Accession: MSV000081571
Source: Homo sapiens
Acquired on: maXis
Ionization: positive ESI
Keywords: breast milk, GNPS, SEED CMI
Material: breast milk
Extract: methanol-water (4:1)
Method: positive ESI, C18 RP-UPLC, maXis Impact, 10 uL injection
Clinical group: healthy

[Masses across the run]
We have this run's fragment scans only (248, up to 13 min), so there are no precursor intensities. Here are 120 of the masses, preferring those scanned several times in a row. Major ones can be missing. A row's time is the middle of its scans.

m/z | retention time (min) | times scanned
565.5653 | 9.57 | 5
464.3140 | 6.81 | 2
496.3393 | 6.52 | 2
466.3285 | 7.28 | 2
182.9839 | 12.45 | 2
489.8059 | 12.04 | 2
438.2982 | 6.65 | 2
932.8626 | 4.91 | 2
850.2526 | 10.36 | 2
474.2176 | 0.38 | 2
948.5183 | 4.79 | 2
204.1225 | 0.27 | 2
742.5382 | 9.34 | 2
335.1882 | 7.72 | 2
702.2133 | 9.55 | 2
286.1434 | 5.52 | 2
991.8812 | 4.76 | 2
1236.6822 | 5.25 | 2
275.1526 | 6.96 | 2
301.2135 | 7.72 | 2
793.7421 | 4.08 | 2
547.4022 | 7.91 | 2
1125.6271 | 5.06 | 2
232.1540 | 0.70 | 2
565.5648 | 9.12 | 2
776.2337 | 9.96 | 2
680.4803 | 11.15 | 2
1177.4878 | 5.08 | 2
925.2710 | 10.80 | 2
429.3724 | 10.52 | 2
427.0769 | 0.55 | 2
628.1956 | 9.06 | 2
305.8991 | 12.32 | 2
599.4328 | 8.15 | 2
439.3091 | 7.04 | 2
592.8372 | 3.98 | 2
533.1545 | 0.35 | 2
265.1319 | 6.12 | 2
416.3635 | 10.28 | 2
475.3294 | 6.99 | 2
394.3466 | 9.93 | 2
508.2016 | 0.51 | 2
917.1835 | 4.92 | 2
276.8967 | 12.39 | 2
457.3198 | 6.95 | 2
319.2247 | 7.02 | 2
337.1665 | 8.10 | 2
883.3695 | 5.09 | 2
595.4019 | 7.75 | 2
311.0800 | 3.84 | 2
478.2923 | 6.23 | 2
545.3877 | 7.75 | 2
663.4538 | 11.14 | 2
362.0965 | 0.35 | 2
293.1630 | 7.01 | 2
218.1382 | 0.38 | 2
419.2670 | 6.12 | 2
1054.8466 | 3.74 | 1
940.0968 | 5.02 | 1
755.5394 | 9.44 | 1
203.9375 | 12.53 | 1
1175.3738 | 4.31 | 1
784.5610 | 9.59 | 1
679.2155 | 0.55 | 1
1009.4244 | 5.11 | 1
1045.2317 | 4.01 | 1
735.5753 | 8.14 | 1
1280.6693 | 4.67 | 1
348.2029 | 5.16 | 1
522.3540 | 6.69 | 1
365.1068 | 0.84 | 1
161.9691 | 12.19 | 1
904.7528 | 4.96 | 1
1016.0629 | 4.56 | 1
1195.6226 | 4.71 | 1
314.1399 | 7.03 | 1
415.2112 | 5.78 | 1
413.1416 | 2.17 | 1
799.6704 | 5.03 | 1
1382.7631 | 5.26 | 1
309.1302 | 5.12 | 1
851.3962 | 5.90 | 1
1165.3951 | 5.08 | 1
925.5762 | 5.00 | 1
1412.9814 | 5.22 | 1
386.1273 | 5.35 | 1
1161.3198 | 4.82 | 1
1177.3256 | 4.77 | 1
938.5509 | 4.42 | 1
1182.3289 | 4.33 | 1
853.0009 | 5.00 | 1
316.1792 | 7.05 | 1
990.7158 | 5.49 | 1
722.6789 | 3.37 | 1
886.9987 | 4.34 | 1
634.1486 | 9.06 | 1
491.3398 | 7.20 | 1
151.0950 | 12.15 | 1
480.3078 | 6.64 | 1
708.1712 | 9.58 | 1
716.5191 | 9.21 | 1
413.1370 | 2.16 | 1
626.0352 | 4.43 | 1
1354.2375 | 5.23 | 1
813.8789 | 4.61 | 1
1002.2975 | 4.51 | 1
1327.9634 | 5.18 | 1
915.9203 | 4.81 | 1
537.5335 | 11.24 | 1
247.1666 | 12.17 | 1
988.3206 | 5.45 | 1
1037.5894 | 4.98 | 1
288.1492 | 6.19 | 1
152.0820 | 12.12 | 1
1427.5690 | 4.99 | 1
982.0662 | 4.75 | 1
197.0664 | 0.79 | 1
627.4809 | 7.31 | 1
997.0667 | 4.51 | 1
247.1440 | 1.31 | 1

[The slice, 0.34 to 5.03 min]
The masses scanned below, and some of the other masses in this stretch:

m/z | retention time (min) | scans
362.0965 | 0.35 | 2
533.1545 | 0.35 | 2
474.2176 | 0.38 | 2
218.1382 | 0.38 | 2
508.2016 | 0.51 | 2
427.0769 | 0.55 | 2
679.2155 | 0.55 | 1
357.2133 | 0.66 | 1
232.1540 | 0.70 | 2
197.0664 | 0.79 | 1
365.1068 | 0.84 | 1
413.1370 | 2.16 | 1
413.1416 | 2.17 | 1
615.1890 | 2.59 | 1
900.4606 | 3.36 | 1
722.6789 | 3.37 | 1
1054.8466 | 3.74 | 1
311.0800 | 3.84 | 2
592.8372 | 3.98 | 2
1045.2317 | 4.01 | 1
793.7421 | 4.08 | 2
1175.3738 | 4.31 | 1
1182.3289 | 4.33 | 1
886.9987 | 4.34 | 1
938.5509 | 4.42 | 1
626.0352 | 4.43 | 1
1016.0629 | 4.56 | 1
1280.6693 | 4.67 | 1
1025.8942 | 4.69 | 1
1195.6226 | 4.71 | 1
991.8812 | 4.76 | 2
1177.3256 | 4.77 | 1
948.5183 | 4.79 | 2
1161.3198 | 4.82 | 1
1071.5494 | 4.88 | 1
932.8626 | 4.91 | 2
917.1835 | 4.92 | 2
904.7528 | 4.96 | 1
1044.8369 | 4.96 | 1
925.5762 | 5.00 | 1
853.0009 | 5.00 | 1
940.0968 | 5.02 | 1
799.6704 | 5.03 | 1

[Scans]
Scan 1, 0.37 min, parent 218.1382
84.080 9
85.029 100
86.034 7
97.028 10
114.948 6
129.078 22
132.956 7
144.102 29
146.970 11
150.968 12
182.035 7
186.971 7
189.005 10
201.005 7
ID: The ion is C10H20NO4+. (p = 1.00).
Peak formulas, by exact mass: 84.080 = C5H10N+; 85.029 = C4H5O2+; 97.028 = C5H5O2+; 144.102 = C7H14NO2+ (C3H6O2 lost)

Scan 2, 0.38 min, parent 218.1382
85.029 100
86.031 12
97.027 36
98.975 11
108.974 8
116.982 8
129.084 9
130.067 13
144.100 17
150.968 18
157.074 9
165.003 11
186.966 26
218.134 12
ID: The ion is C10H20NO4+.

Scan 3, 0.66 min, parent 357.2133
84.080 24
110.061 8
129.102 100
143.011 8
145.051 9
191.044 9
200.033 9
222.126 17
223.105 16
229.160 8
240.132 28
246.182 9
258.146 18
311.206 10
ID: Ion C16H29N4O5+, likely [M+H]+ of C16H28N4O5; structure open. This scan alone may not settle the call. (p = 0.71).
Peak formulas, by exact mass: 110.061 = C6H8NO+; 129.102 = C6H13N2O+; 145.051 = C7H5N4+; 222.126 = C13H18O3+•

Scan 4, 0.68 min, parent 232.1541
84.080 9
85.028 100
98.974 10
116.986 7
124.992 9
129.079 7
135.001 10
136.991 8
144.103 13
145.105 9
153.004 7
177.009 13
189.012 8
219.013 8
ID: The ion is C11H22NO4+. (p = 0.99).
Peak formulas, by exact mass: 84.080 = C5H10N+; 85.028 = C4H5O2+

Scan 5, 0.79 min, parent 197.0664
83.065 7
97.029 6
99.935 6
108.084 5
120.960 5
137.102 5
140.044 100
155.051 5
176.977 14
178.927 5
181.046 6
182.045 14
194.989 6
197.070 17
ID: The ion is C7H9N4O3+.

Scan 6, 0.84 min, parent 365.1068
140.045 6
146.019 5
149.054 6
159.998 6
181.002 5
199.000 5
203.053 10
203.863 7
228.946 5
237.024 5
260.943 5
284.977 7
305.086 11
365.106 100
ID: Best ion formula, uncertain: C12H22NaO11+. This scan alone may not settle the call. (p = 0.80).
Peak formulas, by exact mass: 203.053 = C6H12NaO6+; 237.024 = C7H9O9+; 365.106 = precursor

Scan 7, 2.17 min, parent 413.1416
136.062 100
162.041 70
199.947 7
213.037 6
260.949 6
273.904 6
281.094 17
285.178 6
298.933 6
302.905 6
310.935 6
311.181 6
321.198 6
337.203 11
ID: [M+H]+ of C15H20N6O8; probably N6-Threonylcarbamoyladenosine, CC(O)C(NC(=O)Nc1ncnc2c1ncn2C1OC(CO)C(O)C1O)C(=O)O or a near isomer. This scan alone may not settle the call. (p = 0.71).
Structure candidates for C15H20N6O8 [M+H]+, most likely first: N6-Threonylcarbamoyladenosine, CC(O)C(NC(=O)Nc1ncnc2c1ncn2C1OC(CO)C(O)C1O)C(=O)O 0.47; CC(O)C(NC(=O)Nc1ncnc2c1ncn2C1(CO)OCC(O)C1O)C(=O)O 0.04; something else 0.49
Peak formulas, by exact mass: 136.062 = C5H6N5+; 162.041 = C6H4N5O+

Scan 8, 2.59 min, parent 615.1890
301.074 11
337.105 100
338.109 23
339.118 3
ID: Unknown.

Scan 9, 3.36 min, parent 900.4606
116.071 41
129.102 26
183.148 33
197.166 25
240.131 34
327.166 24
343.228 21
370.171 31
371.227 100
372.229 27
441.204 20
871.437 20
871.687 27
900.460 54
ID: Small ions: 129.102 C6H13N2O+, 116.071 C5H10NO2+.

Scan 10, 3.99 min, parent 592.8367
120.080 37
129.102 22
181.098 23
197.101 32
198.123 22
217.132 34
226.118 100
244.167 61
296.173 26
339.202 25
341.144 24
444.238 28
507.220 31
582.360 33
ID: Small ions: 129.102 C6H13N2O+, 120.080 C8H10N+. Often a marker: 120.080 (phenylalanine immonium); isomers are possible.

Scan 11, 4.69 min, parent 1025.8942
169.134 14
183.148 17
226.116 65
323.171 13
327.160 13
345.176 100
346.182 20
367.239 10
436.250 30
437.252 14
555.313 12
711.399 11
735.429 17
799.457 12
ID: Small ions: 169.134 C9H17N2O+.

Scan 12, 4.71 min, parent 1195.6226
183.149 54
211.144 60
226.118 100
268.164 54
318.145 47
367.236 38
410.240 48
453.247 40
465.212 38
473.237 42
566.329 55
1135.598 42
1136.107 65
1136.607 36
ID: Precursor loses C2H4O2 to 1135.598.

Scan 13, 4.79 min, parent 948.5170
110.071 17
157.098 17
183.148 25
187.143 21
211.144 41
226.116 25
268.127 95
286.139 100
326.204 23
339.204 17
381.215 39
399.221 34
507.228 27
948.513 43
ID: Small ions: 110.071 C5H8N3+. Often a marker: 110.071 (histidine immonium); isomers are possible.

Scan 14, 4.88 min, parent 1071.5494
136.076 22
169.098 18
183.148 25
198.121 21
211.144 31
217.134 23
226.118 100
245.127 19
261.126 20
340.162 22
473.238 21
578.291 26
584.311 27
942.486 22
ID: Small ions: 136.076 C8H10NO+. Often a marker: 136.076 (tyrosine immonium); isomers are possible.

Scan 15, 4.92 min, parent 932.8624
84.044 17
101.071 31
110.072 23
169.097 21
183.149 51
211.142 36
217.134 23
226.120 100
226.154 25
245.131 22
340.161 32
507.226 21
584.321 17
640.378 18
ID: Best ion formula, uncertain: C59H114NO6+. Much of the strong signal is not assigned to this ion.

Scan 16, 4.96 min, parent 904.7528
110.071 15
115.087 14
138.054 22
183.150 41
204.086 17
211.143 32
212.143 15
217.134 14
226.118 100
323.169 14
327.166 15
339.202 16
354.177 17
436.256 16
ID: Small ions: 115.087 C5H11N2O+, 110.071 C5H8N3+.

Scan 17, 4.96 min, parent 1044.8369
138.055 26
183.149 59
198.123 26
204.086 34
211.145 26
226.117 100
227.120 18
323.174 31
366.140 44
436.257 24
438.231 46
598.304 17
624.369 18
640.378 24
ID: Small ions: 138.055 C7H8NO2+.

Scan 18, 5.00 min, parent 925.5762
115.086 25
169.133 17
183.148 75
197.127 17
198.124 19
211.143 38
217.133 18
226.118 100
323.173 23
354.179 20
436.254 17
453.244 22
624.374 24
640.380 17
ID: Small ions: 115.086 C5H11N2O+.

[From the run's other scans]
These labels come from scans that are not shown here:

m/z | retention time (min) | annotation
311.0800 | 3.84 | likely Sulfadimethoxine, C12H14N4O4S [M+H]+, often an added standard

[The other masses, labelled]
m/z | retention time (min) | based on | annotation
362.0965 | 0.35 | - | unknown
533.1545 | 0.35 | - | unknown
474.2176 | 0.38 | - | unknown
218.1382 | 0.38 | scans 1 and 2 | C10H20NO4+
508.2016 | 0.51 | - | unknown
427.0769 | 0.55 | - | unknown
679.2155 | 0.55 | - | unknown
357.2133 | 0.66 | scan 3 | probably C16H28N4O5 [M+H]+
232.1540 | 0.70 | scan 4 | C11H22NO4+
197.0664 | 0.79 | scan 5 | probably C7H9N4O3+
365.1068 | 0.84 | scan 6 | tentatively C12H22NaO11+
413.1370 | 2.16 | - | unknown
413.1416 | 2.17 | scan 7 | likely N6-Threonylcarbamoyladenosine or an isomer, C15H20N6O8 [M+H]+
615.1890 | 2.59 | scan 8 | unknown
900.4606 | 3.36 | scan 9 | unknown
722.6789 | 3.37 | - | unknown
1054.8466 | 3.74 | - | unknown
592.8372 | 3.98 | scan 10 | unknown
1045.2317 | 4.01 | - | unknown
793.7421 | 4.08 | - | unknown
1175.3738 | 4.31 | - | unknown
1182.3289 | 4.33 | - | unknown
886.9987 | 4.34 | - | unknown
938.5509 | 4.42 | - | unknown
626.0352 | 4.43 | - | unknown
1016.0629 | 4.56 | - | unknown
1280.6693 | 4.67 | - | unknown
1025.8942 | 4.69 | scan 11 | unknown
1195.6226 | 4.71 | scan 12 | unknown
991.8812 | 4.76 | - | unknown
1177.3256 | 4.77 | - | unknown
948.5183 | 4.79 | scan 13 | unknown
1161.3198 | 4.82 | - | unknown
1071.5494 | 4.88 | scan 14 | unknown
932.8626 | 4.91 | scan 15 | tentatively C59H114NO6+ (the spectrum may be mixed)
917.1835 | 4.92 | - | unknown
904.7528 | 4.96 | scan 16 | unknown
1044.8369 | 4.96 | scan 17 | unknown
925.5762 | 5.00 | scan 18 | unknown
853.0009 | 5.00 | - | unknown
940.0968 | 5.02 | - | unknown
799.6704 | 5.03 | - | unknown